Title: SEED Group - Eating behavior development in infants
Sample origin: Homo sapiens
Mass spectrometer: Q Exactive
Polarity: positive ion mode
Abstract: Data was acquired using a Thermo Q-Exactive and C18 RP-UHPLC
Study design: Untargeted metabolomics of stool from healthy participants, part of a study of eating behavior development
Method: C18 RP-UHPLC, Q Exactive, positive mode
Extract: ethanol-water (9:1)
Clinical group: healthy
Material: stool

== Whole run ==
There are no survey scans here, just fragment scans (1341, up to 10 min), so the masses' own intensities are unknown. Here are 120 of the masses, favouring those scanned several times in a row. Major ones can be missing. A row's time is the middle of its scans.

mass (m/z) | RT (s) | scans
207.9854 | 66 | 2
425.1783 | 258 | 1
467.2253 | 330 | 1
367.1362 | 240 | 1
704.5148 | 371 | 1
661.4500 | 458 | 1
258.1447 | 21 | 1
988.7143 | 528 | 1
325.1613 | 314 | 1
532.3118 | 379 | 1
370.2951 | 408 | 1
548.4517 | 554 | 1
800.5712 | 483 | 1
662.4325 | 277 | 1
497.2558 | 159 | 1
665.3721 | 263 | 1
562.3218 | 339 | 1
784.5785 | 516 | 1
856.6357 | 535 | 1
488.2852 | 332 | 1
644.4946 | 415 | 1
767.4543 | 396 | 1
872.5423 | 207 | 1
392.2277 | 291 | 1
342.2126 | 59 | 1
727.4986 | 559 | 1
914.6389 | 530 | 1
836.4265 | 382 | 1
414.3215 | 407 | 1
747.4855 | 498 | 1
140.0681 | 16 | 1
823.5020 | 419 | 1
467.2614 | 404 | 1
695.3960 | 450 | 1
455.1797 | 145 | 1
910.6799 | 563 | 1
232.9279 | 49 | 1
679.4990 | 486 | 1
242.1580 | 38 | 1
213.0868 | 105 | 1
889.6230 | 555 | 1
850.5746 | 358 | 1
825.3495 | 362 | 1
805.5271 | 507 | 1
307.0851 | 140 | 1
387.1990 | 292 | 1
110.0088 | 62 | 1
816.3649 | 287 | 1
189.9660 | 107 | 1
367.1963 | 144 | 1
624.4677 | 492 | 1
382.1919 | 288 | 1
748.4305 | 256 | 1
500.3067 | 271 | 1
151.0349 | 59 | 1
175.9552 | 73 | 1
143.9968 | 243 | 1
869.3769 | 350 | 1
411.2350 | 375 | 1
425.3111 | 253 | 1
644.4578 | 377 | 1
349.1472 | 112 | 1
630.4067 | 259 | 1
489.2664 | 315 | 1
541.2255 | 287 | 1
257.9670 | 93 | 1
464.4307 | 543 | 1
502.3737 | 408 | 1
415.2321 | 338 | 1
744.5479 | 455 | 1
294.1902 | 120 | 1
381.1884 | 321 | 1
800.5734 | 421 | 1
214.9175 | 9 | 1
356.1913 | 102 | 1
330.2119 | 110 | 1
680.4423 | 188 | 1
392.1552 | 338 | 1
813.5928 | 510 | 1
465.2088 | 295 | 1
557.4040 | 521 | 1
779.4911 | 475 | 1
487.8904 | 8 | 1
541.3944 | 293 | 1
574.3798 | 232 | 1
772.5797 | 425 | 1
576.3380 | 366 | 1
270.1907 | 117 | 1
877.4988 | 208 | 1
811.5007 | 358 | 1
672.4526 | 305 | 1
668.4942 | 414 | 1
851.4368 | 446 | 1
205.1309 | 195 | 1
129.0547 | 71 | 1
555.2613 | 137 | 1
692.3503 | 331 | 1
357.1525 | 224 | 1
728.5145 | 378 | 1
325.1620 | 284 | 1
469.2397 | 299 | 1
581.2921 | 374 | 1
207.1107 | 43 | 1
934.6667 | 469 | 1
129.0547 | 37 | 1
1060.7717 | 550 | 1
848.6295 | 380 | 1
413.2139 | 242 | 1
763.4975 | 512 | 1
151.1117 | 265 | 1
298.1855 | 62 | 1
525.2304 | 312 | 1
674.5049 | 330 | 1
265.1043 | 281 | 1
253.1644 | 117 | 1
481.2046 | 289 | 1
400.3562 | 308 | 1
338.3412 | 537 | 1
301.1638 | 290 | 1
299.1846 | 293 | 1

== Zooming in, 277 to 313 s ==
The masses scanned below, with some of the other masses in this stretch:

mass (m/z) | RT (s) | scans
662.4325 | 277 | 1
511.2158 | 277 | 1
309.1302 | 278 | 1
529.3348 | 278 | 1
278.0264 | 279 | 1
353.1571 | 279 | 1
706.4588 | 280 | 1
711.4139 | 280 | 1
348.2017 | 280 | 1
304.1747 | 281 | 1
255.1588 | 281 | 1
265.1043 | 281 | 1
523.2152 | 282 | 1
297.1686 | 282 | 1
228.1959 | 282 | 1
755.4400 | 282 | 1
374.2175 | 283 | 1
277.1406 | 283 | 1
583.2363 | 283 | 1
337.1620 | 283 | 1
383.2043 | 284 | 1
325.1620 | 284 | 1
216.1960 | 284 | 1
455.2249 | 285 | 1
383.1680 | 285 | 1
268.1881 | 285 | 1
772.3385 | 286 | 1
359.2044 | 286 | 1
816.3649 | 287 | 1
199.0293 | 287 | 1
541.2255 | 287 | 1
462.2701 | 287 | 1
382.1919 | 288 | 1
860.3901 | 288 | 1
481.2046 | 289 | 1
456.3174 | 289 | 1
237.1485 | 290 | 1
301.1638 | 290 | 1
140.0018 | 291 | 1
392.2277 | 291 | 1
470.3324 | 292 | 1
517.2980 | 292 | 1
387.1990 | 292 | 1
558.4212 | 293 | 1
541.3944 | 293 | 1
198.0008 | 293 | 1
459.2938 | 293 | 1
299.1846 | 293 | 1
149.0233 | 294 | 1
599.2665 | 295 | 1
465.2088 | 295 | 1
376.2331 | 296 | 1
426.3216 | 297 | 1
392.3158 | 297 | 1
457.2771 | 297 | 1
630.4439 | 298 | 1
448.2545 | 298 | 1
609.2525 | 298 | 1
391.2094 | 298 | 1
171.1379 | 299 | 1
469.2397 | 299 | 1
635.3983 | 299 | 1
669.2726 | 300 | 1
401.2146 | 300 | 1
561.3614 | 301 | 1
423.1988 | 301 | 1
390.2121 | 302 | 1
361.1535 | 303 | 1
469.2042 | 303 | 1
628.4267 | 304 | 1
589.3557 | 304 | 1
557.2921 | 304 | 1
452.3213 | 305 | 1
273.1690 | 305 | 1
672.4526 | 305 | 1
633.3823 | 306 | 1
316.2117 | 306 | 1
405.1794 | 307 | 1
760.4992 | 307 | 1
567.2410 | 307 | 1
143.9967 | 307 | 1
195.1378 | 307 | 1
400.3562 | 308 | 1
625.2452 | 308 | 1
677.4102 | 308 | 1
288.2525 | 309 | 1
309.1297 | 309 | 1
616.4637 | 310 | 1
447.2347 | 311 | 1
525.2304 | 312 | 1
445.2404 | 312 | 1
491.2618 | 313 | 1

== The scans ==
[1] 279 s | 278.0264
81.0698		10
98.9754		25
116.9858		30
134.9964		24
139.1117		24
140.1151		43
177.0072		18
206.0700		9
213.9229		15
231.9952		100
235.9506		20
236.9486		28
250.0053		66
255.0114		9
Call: No confident match or formula.

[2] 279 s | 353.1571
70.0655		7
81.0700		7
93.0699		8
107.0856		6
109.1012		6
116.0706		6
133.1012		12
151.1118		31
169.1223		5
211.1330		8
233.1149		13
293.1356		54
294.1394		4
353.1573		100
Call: Losses from the precursor: C2H4O2 to 293.1356. Fragments with one fitting formula: 151.1118 C10H15O+, 116.0706 C5H10NO2+, 109.1012 C8H13+, 107.0856 C8H11+, 93.0699 C7H9+, 81.0700 C6H9+, 70.0655 C4H8N+.

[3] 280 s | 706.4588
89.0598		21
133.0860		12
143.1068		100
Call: Ion C32H68NO15+, likely [M+NH4]+ of C32H64O15; structure open.
Possible structures for C32H64O15 [M+NH4]+ (probability):
CCCCCC(=O)OCCOCCOCCOCCOCCOCCOCCOCCOCCOCCOCCOCCOCCO (in silico) 0.18
something else 0.82
Peak assignments:
89.0598: C4H9O2+
143.1068: C8H15O2+

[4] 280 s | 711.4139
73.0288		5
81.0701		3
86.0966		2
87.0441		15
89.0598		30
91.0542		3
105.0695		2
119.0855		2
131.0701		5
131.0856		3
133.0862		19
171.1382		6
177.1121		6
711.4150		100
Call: Elutes with scan 3, and together they fit one molecule, C32H64O15, as [M+NH4]+ there and [M+Na]+ here. So this ion is probably C32H64NaO15+.
Peak assignments:
73.0288: C3H5O2+
81.0701: C6H9+
87.0441: C4H7O2+
89.0598: C4H9O2+
91.0542: C7H7+
105.0695: C8H9+
119.0855: C9H11+
131.0701: C6H11O3+
131.0856: C10H11+
171.1382: C10H19O2+
177.1121: C8H17O4+
711.4150: C32H64NaO15+ precursor

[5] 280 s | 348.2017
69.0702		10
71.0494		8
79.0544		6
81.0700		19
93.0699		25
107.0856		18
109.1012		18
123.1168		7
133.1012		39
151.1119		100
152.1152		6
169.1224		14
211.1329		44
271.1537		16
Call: Ion C16H30NO7+, likely [M+NH4]+ of C16H26O7; structure open.
Peak assignments:
69.0702: C5H9+
71.0494: C4H7O+
79.0544: C6H7+
81.0700: C6H9+
93.0699: C7H9+
107.0856: C8H11+
109.1012: C8H13+
123.1168: C9H15+
151.1119: C10H15O+
169.1224: C10H17O2+
211.1329: C12H19O3+
271.1537: C14H23O5+ loss of C2H7NO2

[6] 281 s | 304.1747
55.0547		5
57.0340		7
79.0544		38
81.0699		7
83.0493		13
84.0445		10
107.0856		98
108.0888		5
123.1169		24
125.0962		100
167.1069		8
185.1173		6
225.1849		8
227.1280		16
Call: Ion C14H26NO6+, likely [M+NH4]+ of C14H22O6; structure open.
Peak assignments:
55.0547: C4H7+
57.0340: C3H5O+
79.0544: C6H7+
81.0699: C6H9+
83.0493: C5H7O+
107.0856: C8H11+
123.1169: C9H15+
125.0962: C8H13O+
167.1069: C10H15O2+
185.1173: C10H17O3+
227.1280: C12H19O4+ loss of C2H7NO2

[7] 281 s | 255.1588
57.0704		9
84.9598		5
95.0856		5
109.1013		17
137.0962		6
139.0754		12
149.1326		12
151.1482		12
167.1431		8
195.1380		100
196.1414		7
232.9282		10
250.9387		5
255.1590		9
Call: Ion C14H23O4+, likely [M+H]+ of C14H22O4; structure open.
Peak assignments:
57.0704: C4H9+
95.0856: C7H11+
109.1013: C8H13+
137.0962: C9H13O+
139.0754: C8H11O2+
149.1326: C11H17+
151.1482: C11H19+
167.1431: C11H19O+ loss of C3H4O3
195.1380: C12H19O2+ loss of C2H4O2
255.1590: C14H23O4+ precursor

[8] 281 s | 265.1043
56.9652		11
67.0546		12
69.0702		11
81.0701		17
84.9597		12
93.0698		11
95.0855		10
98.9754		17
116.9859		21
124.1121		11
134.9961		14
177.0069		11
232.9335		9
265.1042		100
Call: Ion C12H18NaO5+, likely [M+Na]+ of C12H18O5; structure open.

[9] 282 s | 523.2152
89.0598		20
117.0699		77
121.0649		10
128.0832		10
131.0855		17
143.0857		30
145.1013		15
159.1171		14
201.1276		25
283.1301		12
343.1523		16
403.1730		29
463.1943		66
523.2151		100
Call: Ion C24H36NaO11+, likely [M+Na]+ of C24H36O11; structure open.
Peak assignments:
89.0598: C4H9O2+
117.0699: C9H9+
121.0649: C8H9O+
131.0855: C10H11+
143.0857: C11H11+
145.1013: C11H13+
159.1171: C12H15+
201.1276: C14H17O+
283.1301: C16H20NaO3+
343.1523: C18H24NaO5+
463.1943: C22H32NaO9+ loss of C2H4O2
523.2151: C24H36NaO11+ precursor

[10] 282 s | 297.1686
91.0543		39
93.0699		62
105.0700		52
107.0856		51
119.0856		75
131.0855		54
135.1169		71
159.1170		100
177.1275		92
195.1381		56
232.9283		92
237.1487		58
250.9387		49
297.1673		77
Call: Losses from the precursor: C2H4O2 to 237.1487, C6H10O5 to 135.1169. Fragments with one fitting formula: 159.1170 C12H15+, 135.1169 C10H15+, 131.0855 C10H11+, 119.0856 C9H11+, 107.0856 C8H11+, 105.0700 C8H9+, 93.0699 C7H9+, 91.0543 C7H7+. Possible markers: 91.0543 (benzyl or tropylium).

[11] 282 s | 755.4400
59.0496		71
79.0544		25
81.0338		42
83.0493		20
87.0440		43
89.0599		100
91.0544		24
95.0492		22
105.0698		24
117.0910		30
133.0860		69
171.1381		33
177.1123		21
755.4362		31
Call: Ion C34H68NaO16+, likely [M+Na]+ of C34H68O16; structure open. This ion alone may not settle the call.
Peak assignments:
59.0496: C3H7O+
79.0544: C6H7+
81.0338: C5H5O+
83.0493: C5H7O+
87.0440: C4H7O2+
89.0599: C4H9O2+
91.0544: C7H7+
95.0492: C6H7O+
105.0698: C8H9+
117.0910: C6H13O2+
171.1381: C10H19O2+
177.1123: C8H17O4+
755.4362: C34H68NaO16+ precursor

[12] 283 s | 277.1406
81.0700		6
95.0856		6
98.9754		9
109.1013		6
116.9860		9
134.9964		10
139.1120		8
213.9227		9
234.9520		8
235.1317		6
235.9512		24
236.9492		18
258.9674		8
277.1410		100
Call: Elutes with scan 7, and the two masses fit one molecule, C14H22O4, as [M+H]+ there and [M+Na]+ here. The ion is then C14H22NaO4+.

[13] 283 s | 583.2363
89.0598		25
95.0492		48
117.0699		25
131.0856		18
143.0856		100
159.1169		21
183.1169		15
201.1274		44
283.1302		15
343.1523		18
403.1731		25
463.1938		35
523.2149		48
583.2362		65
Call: Best ion formula, uncertain: C26H40NaO13+.
Peak assignments:
89.0598: C4H9O2+
95.0492: C6H7O+
117.0699: C9H9+
131.0856: C10H11+
143.0856: C11H11+
159.1169: C12H15+
183.1169: C14H15+
201.1274: C14H17O+
283.1302: C16H20NaO3+
343.1523: C18H24NaO5+
403.1731: C20H28NaO7+
523.2149: C24H36NaO11+ loss of C2H4O2
583.2362: C26H40NaO13+ precursor

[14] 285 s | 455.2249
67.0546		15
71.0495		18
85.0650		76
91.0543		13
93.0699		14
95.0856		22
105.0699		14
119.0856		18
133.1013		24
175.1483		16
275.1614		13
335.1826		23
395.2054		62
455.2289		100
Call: Losses from the precursor: C2H4O2 to 395.2054, C6H12O6 to 275.1614. Fragments with one fitting formula: 119.0856 C9H11+, 105.0699 C8H9+, 95.0856 C7H11+, 93.0699 C7H9+, 91.0543 C7H7+, 85.0650 C5H9O+, 71.0495 C4H7O+, 67.0546 C5H7+. Possible markers: 91.0543 (benzyl or tropylium). Candidate ion formulas, none certain: C21H36NaO9+, score 0.25.

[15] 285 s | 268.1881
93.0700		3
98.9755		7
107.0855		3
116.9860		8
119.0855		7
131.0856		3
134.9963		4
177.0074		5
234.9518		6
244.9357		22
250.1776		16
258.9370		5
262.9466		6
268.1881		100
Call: The ion is C13H27NNaO3+. This ion alone may not settle the call.

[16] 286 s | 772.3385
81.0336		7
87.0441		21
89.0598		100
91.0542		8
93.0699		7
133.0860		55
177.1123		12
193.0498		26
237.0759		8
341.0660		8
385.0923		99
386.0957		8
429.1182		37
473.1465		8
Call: Best ion formula, uncertain: C36H54NO17+.
Possible structures for C36H50O17 [M+NH4]+ (probability):
O=C(OCCOCCOCCOCCO)c1ccc(C(=O)OCCOCCOC(=O)c2ccc(C(=O)OCCOCCOCCOCCO)cc2)cc1 (in silico) 0.10
something else 0.90
Peak assignments:
81.0336: C5H5O+
87.0441: C4H7O2+
89.0598: C4H9O2+
91.0542: C7H7+
93.0699: C7H9+
177.1123: C8H17O4+
193.0498: C10H9O4+
237.0759: C12H13O5+
341.0660: C18H13O7+
385.0923: C20H17O8+

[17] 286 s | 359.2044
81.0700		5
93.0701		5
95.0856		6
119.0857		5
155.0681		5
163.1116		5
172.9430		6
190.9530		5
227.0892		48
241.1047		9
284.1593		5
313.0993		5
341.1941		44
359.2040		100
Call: Losses from the precursor: H2O to 341.1941. Fragments with one fitting formula: 119.0857 C9H11+, 95.0856 C7H11+, 93.0701 C7H9+, 81.0700 C6H9+. Candidate ion formulas, none certain: C16H32NaO7+, score 0.15; C22H31O2S+, score 0.10.

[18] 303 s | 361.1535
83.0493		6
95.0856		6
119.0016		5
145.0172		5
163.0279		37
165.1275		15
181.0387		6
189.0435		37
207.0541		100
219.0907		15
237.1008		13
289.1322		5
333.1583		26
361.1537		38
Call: Losses from the precursor: CO to 333.1583. Fragments with one fitting formula: 95.0856 C7H11+, 83.0493 C5H7O+. Candidate ion formulas, none certain: C14H25N4O5S+, score 0.28.

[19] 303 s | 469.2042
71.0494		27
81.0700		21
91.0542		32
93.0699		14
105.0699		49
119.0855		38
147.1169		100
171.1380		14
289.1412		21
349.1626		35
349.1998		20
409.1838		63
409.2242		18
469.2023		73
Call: Ion C21H34NaO10+, likely [M+Na]+ of C21H34O10; structure open. Class: Carboxylic acids and derivatives.
Peak assignments:
71.0494: C4H7O+
81.0700: C6H9+
91.0542: C7H7+
93.0699: C7H9+
105.0699: C8H9+
119.0855: C9H11+
147.1169: C11H15+
171.1380: C10H19O2+
289.1412: C15H22NaO4+
349.1626: C17H26NaO6+
409.1838: C19H30NaO8+ loss of C2H4O2
469.2023: C21H34NaO10+ precursor

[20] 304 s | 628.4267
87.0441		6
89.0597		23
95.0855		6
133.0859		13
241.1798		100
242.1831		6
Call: Ion C30H62NO12+, likely [M+NH4]+ of C30H58O12; structure open.
Peak assignments:
87.0441: C4H7O2+
89.0597: C4H9O2+
95.0855: C7H11+
241.1798: C14H25O3+

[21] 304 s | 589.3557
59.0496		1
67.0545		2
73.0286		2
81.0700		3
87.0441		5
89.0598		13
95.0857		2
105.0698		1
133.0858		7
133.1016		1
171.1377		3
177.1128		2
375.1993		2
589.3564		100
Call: Fragments with one fitting formula: 105.0698 C8H9+, 95.0857 C7H11+, 89.0598 C4H9O2+, 87.0441 C4H7O2+, 81.0700 C6H9+, 73.0286 C3H5O2+, 67.0545 C5H7+, 59.0496 C3H7O+. Possible markers: 89.0598 (polyethylene glycol unit). Candidate ion formulas, none certain: C30H53O11+, score 0.20.

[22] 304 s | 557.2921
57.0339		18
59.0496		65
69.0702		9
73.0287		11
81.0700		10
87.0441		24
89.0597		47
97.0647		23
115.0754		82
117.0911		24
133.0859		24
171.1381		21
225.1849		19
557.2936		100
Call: Best ion formula, uncertain: C26H46NaO11+. This ion alone may not settle the call.
Peak assignments:
57.0339: C3H5O+
59.0496: C3H7O+
69.0702: C5H9+
73.0287: C3H5O2+
81.0700: C6H9+
87.0441: C4H7O2+
89.0597: C4H9O2+
97.0647: C6H9O+
115.0754: C6H11O2+
117.0911: C6H13O2+
171.1381: C10H19O2+
225.1849: C14H25O2+
557.2936: C26H46NaO11+ precursor

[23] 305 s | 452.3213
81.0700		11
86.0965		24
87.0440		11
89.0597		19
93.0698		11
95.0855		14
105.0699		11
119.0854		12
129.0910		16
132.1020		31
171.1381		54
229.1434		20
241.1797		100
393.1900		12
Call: Best ion formula, uncertain: C22H46NO8+.
Peak assignments:
81.0700: C6H9+
87.0440: C4H7O2+
89.0597: C4H9O2+
93.0698: C7H9+
95.0855: C7H11+
105.0699: C8H9+
119.0854: C9H11+
129.0910: C7H13O2+
171.1381: C10H19O2+
229.1434: C12H21O4+
241.1797: C14H25O3+

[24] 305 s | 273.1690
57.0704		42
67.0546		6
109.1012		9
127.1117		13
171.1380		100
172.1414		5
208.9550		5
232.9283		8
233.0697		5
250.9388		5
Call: Best ion formula, uncertain: C14H25O5+. This ion alone may not settle the call.
Peak assignments:
57.0704: C4H9+
67.0546: C5H7+
109.1012: C8H13+
127.1117: C8H15O+
171.1380: C10H19O2+

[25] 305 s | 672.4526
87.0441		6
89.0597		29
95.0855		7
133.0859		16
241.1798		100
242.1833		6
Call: Ion C32H66NO13+, likely [M+NH4]+ of C32H62O13; structure open.
Peak assignments:
87.0441: C4H7O2+
89.0597: C4H9O2+
95.0855: C7H11+
241.1798: C14H25O3+

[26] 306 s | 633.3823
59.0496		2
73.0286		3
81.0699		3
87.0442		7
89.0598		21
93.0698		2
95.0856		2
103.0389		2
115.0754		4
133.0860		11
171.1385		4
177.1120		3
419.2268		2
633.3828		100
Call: Elutes with scan 20, and together they fit one molecule, C30H58O12, as [M+NH4]+ there and [M+Na]+ here. That would make the ion C30H58NaO12+.
Peak assignments:
59.0496: C3H7O+
73.0286: C3H5O2+
81.0699: C6H9+
87.0442: C4H7O2+
89.0598: C4H9O2+
93.0698: C7H9+
95.0856: C7H11+
103.0389: C4H7O3+
115.0754: C6H11O2+
171.1385: C10H19O2+
177.1120: C8H17O4+
633.3828: C30H58NaO12+ precursor

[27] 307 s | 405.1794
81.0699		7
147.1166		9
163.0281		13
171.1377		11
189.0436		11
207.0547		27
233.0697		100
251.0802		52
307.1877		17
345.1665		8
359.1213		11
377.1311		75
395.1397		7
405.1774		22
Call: Fragments with one fitting formula: 147.1166 C11H15+, 81.0699 C6H9+.

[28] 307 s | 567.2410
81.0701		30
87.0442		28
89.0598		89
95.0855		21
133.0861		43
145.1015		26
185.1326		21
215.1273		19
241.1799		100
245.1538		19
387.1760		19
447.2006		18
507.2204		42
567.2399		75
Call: Best ion formula, uncertain: C26H40NaO12+.
Peak assignments:
81.0701: C6H9+
87.0442: C4H7O2+
89.0598: C4H9O2+
95.0855: C7H11+
145.1015: C11H13+
185.1326: C14H17+
215.1273: C11H19O4+
241.1799: C14H25O3+
245.1538: C16H21O2+
387.1760: C20H28NaO6+
507.2204: C24H36NaO10+ loss of C2H4O2
567.2399: C26H40NaO12+ precursor

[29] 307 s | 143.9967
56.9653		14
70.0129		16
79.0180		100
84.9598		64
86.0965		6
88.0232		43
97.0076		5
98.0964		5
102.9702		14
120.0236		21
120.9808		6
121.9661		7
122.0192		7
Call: Fragments with one fitting formula: 79.0180 C5H3O+.

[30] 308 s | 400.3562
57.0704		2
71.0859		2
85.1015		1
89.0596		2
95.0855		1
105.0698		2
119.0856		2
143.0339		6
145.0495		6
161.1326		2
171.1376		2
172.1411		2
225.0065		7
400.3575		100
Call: Best ion formula, uncertain: C27H46NO+. This ion alone may not settle the call.

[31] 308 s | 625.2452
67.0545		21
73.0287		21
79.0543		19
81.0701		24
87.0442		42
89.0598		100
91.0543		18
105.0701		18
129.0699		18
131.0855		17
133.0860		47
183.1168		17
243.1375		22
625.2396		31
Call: Fragments with one fitting formula: 131.0855 C10H11+, 129.0699 C10H9+, 105.0701 C8H9+, 91.0543 C7H7+, 89.0598 C4H9O2+, 87.0442 C4H7O2+, 81.0701 C6H9+, 79.0543 C6H7+, 73.0287 C3H5O2+, 67.0545 C5H7+. Possible markers: 91.0543 (benzyl or tropylium), 89.0598 (polyethylene glycol unit). Candidate ion formulas, none certain: C28H42NaO14+, score 0.22.

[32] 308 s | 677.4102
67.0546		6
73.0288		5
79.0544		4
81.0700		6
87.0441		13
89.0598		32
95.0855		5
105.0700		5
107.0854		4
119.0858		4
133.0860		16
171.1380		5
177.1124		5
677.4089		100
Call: Elutes with scan 25, and together they fit one molecule, C32H62O13, as [M+NH4]+ there and [M+Na]+ here. Going by this scan only: Candidate ion formulas, none certain: C34H61O13+, score 0.58. If right, neutral C34H60O13, [M+H]+. Under C34H61O13+: fragment formulas: 177.1124 C8H17O4+, 171.1380 C10H19O2+, 119.0858 C9H11+, 107.0854 C8H11+, 105.0700 C8H9+, 95.0855 C7H11+, 89.0598 C4H9O2+, 87.0441 C4H7O2+, 81.0700 C6H9+, 79.0544 C6H7+, 73.0288 C3H5O2+, 67.0546 C5H7+.

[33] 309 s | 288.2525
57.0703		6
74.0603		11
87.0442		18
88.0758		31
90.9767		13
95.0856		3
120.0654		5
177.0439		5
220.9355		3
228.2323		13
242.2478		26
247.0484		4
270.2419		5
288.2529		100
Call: Ion C16H34NO3+, likely [M+H]+ of C16H33NO3; structure open. Class: Carboxylic acids and derivatives.
Possible structures for C16H33NO3 [M+H]+ (probability):
2-[dodecyl(2-hydroxyethyl)amino]acetic acid, CCCCCCCCCCCCN(CCO)CC(=O)O 0.25
something else 0.75
Peak assignments:
57.0703: C4H9+
74.0603: C3H8NO+
87.0442: C4H7O2+
88.0758: C4H10NO+
95.0856: C7H11+
120.0654: C4H10NO3+
228.2323: C14H30NO+ loss of C2H4O2
242.2478: C15H32NO+ loss of CH2O2
270.2419: C16H32NO2+ loss of H2O
288.2529: C16H34NO3+ precursor

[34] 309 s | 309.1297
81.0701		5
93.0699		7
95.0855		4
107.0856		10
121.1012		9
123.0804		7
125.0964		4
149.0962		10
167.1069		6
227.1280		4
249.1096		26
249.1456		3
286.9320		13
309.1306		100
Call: Ion C14H22NaO6+, likely [M+Na]+ of C14H22O6; structure open.
Peak assignments:
81.0701: C6H9+
93.0699: C7H9+
95.0855: C7H11+
107.0856: C8H11+
121.1012: C9H13+
123.0804: C8H11O+
125.0964: C8H13O+
149.0962: C10H13O+
167.1069: C10H15O2+
227.1280: C12H19O4+ loss of C2H3NaO2
249.1096: C12H18NaO4+ loss of C2H4O2
309.1306: C14H22NaO6+ precursor

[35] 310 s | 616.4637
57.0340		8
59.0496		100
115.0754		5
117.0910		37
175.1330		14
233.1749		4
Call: Likely PPG (10), CC(O)COC(C)COC(C)COC(C)COC(C)COC(C)COC(C)COC(C)COC(C)COC(C)CO (C30H62O11, [M+NH4]+). Class: Organooxygen compounds.
Possible structures for C30H62O11 [M+NH4]+ (probability):
PPG (10), CC(O)COC(C)COC(C)COC(C)COC(C)COC(C)COC(C)COC(C)COC(C)COC(C)CO 0.81
CC(O)COC(C)COC(C)COC(C)COC(C)COCC(C)OCC(C)OCC(C)OCC(C)OCC(C)O 0.06
something else 0.13
Peak assignments:
57.0340: C3H5O+
59.0496: C3H7O+
115.0754: C6H11O2+
117.0910: C6H13O2+
175.1330: C9H19O3+
233.1749: C12H25O4+

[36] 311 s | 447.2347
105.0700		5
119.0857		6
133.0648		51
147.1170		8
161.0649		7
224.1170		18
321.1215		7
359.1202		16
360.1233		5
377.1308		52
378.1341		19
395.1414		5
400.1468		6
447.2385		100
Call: Fragments with one fitting formula: 147.1170 C11H15+, 119.0857 C9H11+, 105.0700 C8H9+.

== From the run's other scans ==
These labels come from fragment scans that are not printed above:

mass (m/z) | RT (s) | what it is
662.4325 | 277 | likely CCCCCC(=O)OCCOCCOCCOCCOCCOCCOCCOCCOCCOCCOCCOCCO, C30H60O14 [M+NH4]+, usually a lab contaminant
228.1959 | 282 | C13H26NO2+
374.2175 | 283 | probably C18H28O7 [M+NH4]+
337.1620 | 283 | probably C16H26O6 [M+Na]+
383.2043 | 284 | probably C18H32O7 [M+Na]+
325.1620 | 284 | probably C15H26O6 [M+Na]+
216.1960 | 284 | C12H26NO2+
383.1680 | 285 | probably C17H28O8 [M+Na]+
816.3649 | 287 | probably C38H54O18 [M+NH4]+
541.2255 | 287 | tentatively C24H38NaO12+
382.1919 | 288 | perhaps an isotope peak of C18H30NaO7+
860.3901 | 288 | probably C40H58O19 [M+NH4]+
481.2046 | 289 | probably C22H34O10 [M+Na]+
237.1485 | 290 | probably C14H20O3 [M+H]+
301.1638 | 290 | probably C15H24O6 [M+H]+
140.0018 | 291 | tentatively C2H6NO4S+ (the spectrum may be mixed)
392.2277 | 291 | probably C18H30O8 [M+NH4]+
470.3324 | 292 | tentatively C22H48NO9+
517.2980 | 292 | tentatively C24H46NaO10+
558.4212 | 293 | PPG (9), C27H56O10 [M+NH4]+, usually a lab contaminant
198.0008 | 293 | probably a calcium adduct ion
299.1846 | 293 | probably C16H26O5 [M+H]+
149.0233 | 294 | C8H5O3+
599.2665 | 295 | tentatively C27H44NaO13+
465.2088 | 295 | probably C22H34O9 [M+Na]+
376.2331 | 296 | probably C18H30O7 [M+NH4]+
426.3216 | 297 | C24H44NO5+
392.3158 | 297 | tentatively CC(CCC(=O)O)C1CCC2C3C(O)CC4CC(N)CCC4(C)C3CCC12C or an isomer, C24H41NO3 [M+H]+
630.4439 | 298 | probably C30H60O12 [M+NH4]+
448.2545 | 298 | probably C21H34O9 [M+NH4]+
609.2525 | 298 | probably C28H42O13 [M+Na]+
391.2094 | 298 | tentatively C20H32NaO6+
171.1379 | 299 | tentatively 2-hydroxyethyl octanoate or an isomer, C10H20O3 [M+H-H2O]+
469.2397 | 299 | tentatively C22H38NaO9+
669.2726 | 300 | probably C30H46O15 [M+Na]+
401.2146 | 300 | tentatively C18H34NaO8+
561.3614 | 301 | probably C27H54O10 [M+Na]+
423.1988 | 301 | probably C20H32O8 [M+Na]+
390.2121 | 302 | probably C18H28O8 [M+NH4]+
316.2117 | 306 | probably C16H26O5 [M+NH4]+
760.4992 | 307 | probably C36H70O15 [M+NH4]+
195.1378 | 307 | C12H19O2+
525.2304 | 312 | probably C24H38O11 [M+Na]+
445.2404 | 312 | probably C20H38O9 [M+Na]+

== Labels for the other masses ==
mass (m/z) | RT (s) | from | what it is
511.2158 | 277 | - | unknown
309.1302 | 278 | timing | probably [M+Na]+ of the molecule that gives 304.1747 (C14H22O6)
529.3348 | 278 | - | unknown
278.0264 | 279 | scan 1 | unknown
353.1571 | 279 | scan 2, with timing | probably [M+Na]+ of the molecule that gives 348.2017 (C16H26O7)
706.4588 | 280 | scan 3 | probably C32H64O15 [M+NH4]+
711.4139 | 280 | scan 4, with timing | probably [M+Na]+ of the molecule that gives 706.4588 (C32H64O15)
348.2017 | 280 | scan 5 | probably C16H26O7 [M+NH4]+
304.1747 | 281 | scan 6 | probably C14H22O6 [M+NH4]+
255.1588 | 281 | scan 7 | probably C14H22O4 [M+H]+
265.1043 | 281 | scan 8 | probably C12H18O5 [M+Na]+
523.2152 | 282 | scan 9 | probably C24H36O11 [M+Na]+
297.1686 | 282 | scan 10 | unknown
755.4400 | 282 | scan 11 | probably C34H68O16 [M+Na]+
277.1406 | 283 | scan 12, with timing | probably [M+Na]+ of the molecule that gives 255.1588 (C14H22O4)
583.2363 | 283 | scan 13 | tentatively C26H40NaO13+
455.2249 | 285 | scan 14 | unknown
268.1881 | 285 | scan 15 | probably C13H27NNaO3+
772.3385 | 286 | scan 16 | tentatively C36H54NO17+
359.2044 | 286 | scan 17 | unknown
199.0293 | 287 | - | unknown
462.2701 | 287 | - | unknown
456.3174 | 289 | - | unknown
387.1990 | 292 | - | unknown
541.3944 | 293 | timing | probably [M+H]+ of the molecule that gives 558.4212 (PPG (9)), usually a lab contaminant
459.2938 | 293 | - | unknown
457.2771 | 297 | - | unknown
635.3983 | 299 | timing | probably [M+Na]+ of the molecule that gives 630.4439 (C30H60O12)
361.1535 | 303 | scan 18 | unknown
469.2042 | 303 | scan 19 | probably C21H34O10 [M+Na]+
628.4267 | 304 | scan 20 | probably C30H58O12 [M+NH4]+
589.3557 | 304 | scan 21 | unknown
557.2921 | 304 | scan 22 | tentatively C26H46NaO11+
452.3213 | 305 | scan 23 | tentatively C22H46NO8+
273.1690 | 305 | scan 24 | tentatively C14H25O5+
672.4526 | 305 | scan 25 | probably C32H62O13 [M+NH4]+
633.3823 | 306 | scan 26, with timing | probably [M+Na]+ of the molecule that gives 628.4267 (C30H58O12)
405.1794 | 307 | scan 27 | unknown
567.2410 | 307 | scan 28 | tentatively C26H40NaO12+
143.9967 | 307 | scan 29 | unknown
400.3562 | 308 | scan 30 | tentatively C27H46NO+
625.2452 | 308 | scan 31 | unknown
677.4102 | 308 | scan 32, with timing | probably [M+Na]+ of the molecule that gives 672.4526 (C32H62O13)
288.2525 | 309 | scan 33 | probably C16H33NO3 [M+H]+
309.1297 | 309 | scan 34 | probably C14H22O6 [M+Na]+
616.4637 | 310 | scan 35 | likely PPG (10), C30H62O11 [M+NH4]+, usually a lab contaminant
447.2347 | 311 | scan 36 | unknown
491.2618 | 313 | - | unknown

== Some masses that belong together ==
- At 280 s, 2 masses probably come from one molecule, C32H64O15: 706.4588 [M+NH4]+ and 711.4139 [M+Na]+.
- At 280 s, 2 masses probably come from one molecule, C16H26O7: 348.2017 [M+NH4]+ and 353.1571 [M+Na]+.
- At 281 s, 2 masses probably come from one molecule, C14H22O6: 304.1747 [M+NH4]+ and 309.1302 [M+Na]+.
- At 281 s, 2 masses probably come from one molecule, C14H22O4: 255.1588 [M+H]+ and 277.1406 [M+Na]+.
- At 293 s, 2 masses probably come from one molecule, PPG (9) (C27H56O10), usually a lab contaminant: 558.4212 [M+NH4]+ and 541.3944 [M+H]+.
- At 298 s, 2 masses probably come from one molecule, C30H60O12: 630.4439 [M+NH4]+ and 635.3983 [M+Na]+.
- At 304 s, 2 masses probably come from one molecule, C30H58O12: 628.4267 [M+NH4]+ and 633.3823 [M+Na]+.
- At 305 s, 2 masses probably come from one molecule, C32H62O13: 672.4526 [M+NH4]+ and 677.4102 [M+Na]+.